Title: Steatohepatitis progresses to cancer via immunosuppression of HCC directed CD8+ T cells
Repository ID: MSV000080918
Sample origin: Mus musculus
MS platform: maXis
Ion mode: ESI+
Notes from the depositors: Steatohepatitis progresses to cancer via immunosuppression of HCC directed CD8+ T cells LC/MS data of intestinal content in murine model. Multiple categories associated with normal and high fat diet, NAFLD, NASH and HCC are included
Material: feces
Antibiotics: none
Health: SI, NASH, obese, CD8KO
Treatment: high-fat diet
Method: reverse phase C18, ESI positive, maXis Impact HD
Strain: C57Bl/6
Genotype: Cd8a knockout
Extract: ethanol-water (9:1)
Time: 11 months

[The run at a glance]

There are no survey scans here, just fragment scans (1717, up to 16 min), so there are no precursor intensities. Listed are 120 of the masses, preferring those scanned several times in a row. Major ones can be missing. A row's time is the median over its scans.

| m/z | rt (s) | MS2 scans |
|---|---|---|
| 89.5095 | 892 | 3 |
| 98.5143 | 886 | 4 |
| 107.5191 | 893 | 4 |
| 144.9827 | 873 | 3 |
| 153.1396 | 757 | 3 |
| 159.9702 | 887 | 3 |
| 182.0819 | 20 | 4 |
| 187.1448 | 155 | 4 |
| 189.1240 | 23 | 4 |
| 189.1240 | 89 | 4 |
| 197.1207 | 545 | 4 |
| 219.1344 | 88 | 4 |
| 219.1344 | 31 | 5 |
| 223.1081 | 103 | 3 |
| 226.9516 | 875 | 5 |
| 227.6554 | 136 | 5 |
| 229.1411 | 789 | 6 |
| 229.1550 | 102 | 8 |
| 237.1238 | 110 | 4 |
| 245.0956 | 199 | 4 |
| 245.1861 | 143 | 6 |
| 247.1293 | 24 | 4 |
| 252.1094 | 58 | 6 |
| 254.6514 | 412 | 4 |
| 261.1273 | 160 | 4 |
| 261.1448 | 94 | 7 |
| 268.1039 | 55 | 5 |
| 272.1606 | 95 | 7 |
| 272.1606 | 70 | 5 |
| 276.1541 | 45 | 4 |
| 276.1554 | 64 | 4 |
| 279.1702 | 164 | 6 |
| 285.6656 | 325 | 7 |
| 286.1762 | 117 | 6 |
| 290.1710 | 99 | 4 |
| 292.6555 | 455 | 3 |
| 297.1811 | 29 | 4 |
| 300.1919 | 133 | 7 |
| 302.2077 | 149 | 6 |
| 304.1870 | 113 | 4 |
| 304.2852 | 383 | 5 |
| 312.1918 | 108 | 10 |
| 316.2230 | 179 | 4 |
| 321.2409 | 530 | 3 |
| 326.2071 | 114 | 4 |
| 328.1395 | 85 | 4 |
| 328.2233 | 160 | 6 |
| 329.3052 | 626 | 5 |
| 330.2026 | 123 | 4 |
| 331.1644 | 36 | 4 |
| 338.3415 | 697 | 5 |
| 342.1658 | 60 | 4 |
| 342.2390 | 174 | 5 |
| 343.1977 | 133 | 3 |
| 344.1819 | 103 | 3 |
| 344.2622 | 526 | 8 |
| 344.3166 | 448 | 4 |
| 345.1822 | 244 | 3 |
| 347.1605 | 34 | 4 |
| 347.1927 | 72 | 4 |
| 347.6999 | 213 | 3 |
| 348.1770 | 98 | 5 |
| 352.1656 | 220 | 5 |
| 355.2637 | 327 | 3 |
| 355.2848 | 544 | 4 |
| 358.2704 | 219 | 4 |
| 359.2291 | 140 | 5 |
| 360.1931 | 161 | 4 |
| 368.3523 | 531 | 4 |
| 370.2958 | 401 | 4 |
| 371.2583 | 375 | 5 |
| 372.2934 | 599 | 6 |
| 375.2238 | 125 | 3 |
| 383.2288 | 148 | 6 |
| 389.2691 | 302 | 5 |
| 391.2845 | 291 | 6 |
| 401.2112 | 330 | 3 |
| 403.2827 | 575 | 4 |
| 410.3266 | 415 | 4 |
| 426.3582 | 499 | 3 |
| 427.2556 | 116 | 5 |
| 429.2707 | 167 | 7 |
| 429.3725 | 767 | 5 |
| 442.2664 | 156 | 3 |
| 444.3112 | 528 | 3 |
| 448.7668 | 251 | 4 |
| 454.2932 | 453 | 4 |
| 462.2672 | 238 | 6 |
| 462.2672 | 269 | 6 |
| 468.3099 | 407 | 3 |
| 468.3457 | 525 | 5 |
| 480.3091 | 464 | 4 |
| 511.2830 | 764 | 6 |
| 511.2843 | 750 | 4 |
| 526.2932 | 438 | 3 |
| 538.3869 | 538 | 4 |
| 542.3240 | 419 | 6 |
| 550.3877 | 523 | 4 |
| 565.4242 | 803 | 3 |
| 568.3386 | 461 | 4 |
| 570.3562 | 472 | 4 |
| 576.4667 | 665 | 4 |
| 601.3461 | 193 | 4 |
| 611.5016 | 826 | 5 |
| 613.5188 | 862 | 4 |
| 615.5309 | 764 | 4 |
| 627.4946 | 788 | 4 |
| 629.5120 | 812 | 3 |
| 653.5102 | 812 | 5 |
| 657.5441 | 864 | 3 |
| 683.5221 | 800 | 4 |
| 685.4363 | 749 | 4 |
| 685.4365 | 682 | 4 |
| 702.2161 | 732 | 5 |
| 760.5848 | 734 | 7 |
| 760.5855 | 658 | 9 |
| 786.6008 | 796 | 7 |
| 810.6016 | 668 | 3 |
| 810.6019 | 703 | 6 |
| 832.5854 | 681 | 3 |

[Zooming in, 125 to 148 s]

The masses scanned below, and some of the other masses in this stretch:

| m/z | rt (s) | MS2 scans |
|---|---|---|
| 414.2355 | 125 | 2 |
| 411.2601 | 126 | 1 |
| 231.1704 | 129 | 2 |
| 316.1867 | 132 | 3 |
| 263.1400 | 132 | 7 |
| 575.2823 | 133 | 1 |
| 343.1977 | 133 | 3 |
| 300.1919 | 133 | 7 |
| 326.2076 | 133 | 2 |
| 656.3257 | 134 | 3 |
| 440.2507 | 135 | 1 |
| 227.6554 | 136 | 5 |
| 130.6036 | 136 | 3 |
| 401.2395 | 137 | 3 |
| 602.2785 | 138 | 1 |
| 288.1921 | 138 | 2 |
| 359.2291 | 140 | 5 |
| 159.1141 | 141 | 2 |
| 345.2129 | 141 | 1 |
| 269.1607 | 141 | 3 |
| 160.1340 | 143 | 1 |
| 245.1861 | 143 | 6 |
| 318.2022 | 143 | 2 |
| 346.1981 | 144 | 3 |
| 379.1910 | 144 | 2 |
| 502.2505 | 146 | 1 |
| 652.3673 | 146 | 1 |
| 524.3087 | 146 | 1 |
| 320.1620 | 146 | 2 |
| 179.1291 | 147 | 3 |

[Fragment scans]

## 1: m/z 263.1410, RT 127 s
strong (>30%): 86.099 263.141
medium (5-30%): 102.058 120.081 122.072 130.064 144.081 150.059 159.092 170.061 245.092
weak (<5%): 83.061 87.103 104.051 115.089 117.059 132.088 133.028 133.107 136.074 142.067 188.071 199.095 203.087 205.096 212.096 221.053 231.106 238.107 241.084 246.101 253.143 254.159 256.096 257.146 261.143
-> Low-mass fragments fit 159.092 C10H11N2+, 144.081 C10H10N+, 120.081 C8H10N+, 104.051 C7H6N+, 83.061 C4H7N2+.

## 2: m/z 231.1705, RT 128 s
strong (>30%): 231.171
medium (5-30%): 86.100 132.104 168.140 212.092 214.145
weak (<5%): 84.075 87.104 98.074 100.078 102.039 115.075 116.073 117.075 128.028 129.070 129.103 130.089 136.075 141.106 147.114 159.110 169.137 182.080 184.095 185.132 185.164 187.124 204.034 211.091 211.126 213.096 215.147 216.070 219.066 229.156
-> The ion is C11H23N2O3+. A better scan would help confirm this.

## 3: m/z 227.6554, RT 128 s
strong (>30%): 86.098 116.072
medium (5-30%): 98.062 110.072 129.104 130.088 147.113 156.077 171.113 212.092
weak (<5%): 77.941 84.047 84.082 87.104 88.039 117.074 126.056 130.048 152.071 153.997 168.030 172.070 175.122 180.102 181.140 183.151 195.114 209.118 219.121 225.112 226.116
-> Unassigned.

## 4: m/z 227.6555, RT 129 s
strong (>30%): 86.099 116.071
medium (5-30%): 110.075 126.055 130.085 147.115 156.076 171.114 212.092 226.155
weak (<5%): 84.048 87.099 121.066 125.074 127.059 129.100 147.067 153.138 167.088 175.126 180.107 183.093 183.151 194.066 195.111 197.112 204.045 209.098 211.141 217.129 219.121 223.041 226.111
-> No annotation.

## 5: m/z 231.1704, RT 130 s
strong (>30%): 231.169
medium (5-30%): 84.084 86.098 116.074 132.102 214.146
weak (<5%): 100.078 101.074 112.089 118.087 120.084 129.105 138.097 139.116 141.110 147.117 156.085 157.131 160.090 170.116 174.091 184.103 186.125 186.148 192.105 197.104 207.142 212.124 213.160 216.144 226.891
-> Mass differences fit H2O to 213.160. Low-mass fragments fit 132.102 C6H14NO2+, 118.087 C5H12NO2+.

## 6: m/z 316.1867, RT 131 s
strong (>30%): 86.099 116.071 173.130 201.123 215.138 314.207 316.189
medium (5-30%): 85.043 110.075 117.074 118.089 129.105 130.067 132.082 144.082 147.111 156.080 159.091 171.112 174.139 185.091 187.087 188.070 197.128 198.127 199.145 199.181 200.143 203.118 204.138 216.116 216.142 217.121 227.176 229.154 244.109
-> The ion is C14H26N3O5+. A better scan would help confirm this.

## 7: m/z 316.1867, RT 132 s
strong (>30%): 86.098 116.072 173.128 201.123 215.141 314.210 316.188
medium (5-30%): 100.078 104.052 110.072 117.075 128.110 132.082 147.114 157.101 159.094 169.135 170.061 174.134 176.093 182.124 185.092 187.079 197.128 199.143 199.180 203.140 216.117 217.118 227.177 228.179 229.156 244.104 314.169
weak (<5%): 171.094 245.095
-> Ion C14H26N3O5+, likely [M+H]+ of C14H25N3O5; structure open.

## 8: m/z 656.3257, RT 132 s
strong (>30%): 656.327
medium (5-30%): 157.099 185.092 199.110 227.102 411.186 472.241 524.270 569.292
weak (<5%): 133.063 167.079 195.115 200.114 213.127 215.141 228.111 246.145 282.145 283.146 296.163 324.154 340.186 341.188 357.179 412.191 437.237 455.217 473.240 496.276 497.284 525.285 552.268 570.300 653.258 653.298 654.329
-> The ion is C28H46N7O11+. Confidence 0.97.
Fragment ions:
- 656.327 C28H46N7O11+ (precursor)
- 552.268 C25H38N5O9+ loss of C3H8N2O2
- 524.270 C19H38N7O10+ loss of C9H8O
- 497.284 C20H41N4O10+ loss of C8H5N3O
- 455.217 C20H31N4O8+
- 437.237 C16H33N6O8+
- 324.154 C10H22N5O7+
- 228.111 C8H14N5O3+
- 199.110 C12H13N3+•
- 185.092 C6H11N5O2+•

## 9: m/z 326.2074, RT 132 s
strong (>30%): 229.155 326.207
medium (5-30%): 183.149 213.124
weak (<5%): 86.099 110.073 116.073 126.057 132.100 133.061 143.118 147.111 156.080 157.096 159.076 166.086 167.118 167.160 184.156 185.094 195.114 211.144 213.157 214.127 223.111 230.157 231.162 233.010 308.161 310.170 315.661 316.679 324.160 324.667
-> Ion C16H28N3O4+, likely [M+H]+ of C16H27N3O4; structure open. A better scan would help confirm this. Confidence 0.93.
Fragment ions:
- 326.207 C16H28N3O4+ (precursor)
- 229.155 C11H21N2O3+ loss of C5H7NO
- 213.124 C10H17N2O3+ loss of C6H11NO
- 195.114 C10H15N2O2+ loss of C6H13NO2
- 133.061 C4H9N2O3+ loss of C12H19NO
Ranked candidates for C16H27N3O4 [M+H]+:
- Pro-Pro-Ile, CCC(C)C(NC(=O)C1CCCN1C(=O)C1CCCN1)C(=O)O, p=8%
- Pro-Ile-Pro, CCC(C)C(NC(=O)C1CCCN1)C(=O)N1CCCC1C(=O)O, p=3%
- not listed, p=89%

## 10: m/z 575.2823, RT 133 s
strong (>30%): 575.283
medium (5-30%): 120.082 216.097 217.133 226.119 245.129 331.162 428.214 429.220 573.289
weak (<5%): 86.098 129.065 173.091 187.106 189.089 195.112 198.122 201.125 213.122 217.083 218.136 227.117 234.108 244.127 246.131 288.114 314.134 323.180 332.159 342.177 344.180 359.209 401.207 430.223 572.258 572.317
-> The ion is C27H39N6O8+. Confidence 0.99. Class: Polypeptides.
Fragment ions:
- 575.283 C27H39N6O8+ (precursor)
- 344.180 C10H26N5O8+
- 331.162 C13H23N4O6+
- 314.134 C11H18N6O5+•
- 288.114 C18H14N3O+
- 245.129 C14H17N2O2+
- 244.127 C5H18N5O6+
- 217.133 C11H15N5+•
- 217.083 C8H13N2O5+
- 216.097 C6H12N6O3+•
- 189.089 C8H9N6+

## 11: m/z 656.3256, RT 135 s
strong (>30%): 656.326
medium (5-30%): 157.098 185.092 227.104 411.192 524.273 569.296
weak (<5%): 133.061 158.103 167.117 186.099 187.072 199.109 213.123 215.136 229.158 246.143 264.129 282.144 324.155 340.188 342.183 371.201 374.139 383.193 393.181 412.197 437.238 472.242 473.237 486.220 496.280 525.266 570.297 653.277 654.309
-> [M+H]+ of C28H45N7O11; a weak lead is CCC(C)C(NC(=O)C(CCC(=O)O)NC(=O)C1CCCN1C(=O)C1CCCN1C(=O)C(N)CO)C(=O)NC(CC(N)=O)C(=O)O or something close to it. Confidence 0.50.
Fragment ions:
- 656.326 C28H46N7O11+ (precursor)
- 569.296 C25H41N6O9+ loss of C3H5NO2
- 525.266 C20H39N5O11+•
- 524.273 C24H38N5O8+ loss of C4H8N2O3
- 496.280 C23H38N5O7+ loss of C5H8N2O4
- 473.237 C19H33N6O8+ loss of C9H13NO3
- 472.242 C20H34N5O8+ loss of C8H12N2O3
- 437.238 C16H33N6O8+
- 411.192 C20H29NO8+•
- 342.183 C19H24N3O3+
- 227.104 C10H15N2O4+
- 199.109 C9H15N2O3+
- 187.072 C7H11N2O4+
- 186.099 C6H12N5O2+
- 185.092 C8H13N2O3+
- 157.098 C7H13N2O2+
- 133.061 C4H9N2O3+
Ranked candidates for C28H45N7O11 [M+H]+:
- CCC(C)C(NC(=O)C(CCC(=O)O)NC(=O)C1CCCN1C(=O)C1CCCN1C(=O)C(N)CO)C(=O)NC(CC(N)=O)C(=O)O, p=28%
- not listed, p=72%

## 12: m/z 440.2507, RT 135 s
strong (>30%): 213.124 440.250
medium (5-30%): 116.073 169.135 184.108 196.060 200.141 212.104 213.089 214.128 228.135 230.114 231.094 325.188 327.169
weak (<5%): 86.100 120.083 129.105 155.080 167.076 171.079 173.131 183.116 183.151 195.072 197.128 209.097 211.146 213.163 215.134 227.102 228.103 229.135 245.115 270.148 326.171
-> Ion C20H34N5O6+, likely [M+H]+ of C20H33N5O6; structure open. Confidence 0.93.
Fragment ions:
- 440.250 C20H34N5O6+ (precursor)
- 327.169 C14H23N4O5+ loss of C6H11NO
- 325.188 C15H25N4O4+ loss of C5H9NO2
- 245.115 C10H17N2O5+ loss of C10H17N3O
- 231.094 C16H11N2+
- 230.114 C9H16N3O4+
- 228.135 C10H18N3O3+
- 228.103 C14H14NO2+
- 213.124 C10H17N2O3+
- 213.089 C9H13N2O4+
- 212.104 C9H14N3O3+
- 211.146 C11H19N2O2+
- 209.097 C15H13O+
- 196.060 C7H8N4O3+•
- 184.108 C8H14N3O2+
- 183.151 C10H19N2O+
- 169.135 C9H17N2O+
Ranked candidates for C20H33N5O6 [M+H]+:
- CCC(C)C(N)C(=O)N1CCCC1C(=O)NC(CC(N)=O)C(=O)N1CCCC1C(=O)O (in silico), p=7%
- CC(C)CC(N)C(=O)N1CCCC1C(=O)NC(CC(N)=O)C(=O)N1CCCC1C(=O)O (in silico), p=5%
- not listed, p=88%

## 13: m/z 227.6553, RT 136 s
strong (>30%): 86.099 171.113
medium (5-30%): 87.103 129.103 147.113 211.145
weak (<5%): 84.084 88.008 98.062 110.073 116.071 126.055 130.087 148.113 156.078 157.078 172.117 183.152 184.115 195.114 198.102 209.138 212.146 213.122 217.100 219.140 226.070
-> Unknown.

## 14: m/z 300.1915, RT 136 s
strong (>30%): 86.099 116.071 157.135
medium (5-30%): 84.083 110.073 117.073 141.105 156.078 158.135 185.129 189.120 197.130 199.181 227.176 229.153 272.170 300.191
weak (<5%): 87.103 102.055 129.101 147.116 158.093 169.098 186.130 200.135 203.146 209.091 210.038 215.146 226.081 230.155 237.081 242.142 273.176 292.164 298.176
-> Ion C14H26N3O4+, likely [M+H]+ of C14H25N3O4; structure open. Confidence 0.91. Class: Carboxylic acids and derivatives.
Fragment ions:
- 300.191 C14H26N3O4+ (precursor)
- 227.176 C12H23N2O2+ loss of C2H3NO2
- 199.181 C11H23N2O+ loss of C3H3NO3
- 197.130 C10H17N2O2+ loss of C4H9NO2
- 185.129 C9H17N2O2+ loss of C5H9NO2
- 169.098 C8H13N2O2+ loss of C6H13NO2
- 157.135 C8H17N2O+ loss of C6H9NO3
- 156.078 C6H10N3O2+ loss of C8H16O2
- 116.071 C5H10NO2+ loss of C9H16N2O2
Ranked candidates for C14H25N3O4 [M+H]+:
- Ala-Ile-Pro, CCC(C)C(NC(=O)C(C)N)C(=O)N1CCCC1C(=O)O, p=11%
- Ala-Leu-Pro, CC(C)CC(NC(=O)C(C)N)C(=O)N1CCCC1C(=O)O, p=9%
- not listed, p=80%

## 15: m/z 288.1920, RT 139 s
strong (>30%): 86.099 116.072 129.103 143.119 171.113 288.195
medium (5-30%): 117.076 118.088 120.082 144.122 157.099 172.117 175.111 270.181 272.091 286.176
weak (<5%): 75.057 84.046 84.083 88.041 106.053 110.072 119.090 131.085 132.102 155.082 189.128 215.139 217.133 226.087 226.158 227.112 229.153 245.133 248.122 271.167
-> Ion C13H26N3O4+, likely [M+H]+ of C13H25N3O4; structure open. Confidence 0.98.
Fragment ions:
- 288.195 C13H26N3O4+ (precursor)
- 270.181 C13H24N3O3+ loss of H2O
- 171.113 C8H15N2O2+ loss of C5H11NO2
- 157.099 C7H13N2O2+ loss of C6H13NO2
- 143.119 C7H15N2O+ loss of C6H11NO3
- 132.102 C6H14NO2+ loss of C7H12N2O2
- 129.103 C6H13N2O+ loss of C7H13NO3
- 116.072 C5H10NO2+ loss of C8H16N2O2
Ranked candidates for C13H25N3O4 [M+H]+:
- Gly-Ile-Val, CCC(C)C(NC(=O)CN)C(=O)NC(C(=O)O)C(C)C, p=17%
- Gly-Leu-Val, CC(C)CC(NC(=O)CN)C(=O)NC(C(=O)O)C(C)C, p=9%
- Gly-Val-Ile, CCC(C)C(NC(=O)C(NC(=O)CN)C(C)C)C(=O)O, p=3%
- not listed, p=71%

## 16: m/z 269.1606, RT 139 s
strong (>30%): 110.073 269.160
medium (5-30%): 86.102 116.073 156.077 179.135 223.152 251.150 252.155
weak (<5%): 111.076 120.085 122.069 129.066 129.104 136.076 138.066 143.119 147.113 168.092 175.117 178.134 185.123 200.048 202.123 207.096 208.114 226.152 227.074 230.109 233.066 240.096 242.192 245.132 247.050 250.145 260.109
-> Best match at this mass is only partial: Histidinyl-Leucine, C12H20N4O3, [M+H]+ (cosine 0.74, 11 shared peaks). Tentative formulas, best first: C12H21N4O3+, score 0.81. If right, neutral C12H20N4O3, [M+H]+. If C12H21N4O3+: fragments: 251.150 C12H19N4O2+, 178.134 C10H16N3+, 156.077 C6H10N3O2+, 147.113 C6H15N2O2+, 143.119 C7H15N2O+, 136.076 C8H10NO+, 129.066 C5H9N2O2+, 110.073 C5H8N3+. Mass differences fit H2O to 251.150.

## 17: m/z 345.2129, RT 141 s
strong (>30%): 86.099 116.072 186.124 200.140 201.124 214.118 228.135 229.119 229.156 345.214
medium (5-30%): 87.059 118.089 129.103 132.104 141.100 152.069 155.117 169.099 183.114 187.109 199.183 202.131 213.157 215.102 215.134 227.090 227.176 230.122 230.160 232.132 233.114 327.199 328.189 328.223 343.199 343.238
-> Ion C15H29N4O5+, likely [M+H]+ of C15H28N4O5; structure open. Confidence 0.95.
Fragment ions:
- 345.214 C15H29N4O5+ (precursor)
- 328.189 C15H26N3O5+ loss of NH3
- 233.114 C9H17N2O5+ loss of C6H12N2
- 229.156 C11H21N2O3+ loss of C4H8N2O2
- 229.119 C10H17N2O4+ loss of C5H12N2O
- 228.135 C10H18N3O3+ loss of C5H11NO2
- 227.176 C12H23N2O2+ loss of C3H6N2O3
- 201.124 C9H17N2O3+ loss of C6H12N2O2
- 200.140 C9H18N3O2+ loss of C6H11NO3
- 187.109 C8H15N2O3+ loss of C7H14N2O2
- 186.124 C8H16N3O2+ loss of C7H13NO3
- 183.114 C9H15N2O2+ loss of C6H14N2O3
- 129.103 C6H13N2O+

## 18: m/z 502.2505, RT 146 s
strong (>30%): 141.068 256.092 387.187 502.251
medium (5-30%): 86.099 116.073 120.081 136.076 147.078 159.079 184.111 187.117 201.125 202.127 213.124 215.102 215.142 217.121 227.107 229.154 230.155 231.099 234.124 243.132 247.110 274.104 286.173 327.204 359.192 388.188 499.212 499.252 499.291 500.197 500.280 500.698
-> Low-mass fragments fit 147.078 C5H11N2O3+, 120.081 C8H10N+.

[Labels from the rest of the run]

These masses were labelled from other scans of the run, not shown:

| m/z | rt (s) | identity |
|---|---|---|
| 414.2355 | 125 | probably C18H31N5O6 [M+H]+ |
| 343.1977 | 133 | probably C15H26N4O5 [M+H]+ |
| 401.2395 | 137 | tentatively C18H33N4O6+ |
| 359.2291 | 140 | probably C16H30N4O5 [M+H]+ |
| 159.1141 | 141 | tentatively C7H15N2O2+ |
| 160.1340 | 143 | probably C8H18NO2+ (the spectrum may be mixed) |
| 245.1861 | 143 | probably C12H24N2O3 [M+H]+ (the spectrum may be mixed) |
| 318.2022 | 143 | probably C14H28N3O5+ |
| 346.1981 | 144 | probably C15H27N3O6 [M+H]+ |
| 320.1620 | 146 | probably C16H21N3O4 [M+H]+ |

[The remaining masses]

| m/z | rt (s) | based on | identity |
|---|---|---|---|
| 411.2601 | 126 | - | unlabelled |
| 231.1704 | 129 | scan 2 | probably C11H23N2O3+ |
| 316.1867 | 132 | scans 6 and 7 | probably C14H25N3O5 [M+H]+ |
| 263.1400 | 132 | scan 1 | unlabelled |
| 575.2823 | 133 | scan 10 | C27H39N6O8+ |
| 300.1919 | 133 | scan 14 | probably C14H25N3O4 [M+H]+ |
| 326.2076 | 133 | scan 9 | probably C16H27N3O4 [M+H]+ |
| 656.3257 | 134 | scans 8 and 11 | tentatively CCC(C)C(NC(=O)C(CCC(=O)O)NC(=O)C1CCCN1C(=O)C1CCCN1C(=O)C(N)CO)C(=O)NC(CC(N)=O)C(=O)O or an isomer, C28H45N7O11 [M+H]+ |
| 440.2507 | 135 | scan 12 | probably C20H33N5O6 [M+H]+ |
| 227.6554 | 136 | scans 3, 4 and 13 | unlabelled |
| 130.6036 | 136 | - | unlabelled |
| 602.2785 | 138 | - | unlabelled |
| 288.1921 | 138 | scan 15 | probably C13H25N3O4 [M+H]+ |
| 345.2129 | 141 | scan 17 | probably C15H28N4O5 [M+H]+ |
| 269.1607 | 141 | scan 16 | unlabelled |
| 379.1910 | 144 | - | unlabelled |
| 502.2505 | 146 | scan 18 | unlabelled |
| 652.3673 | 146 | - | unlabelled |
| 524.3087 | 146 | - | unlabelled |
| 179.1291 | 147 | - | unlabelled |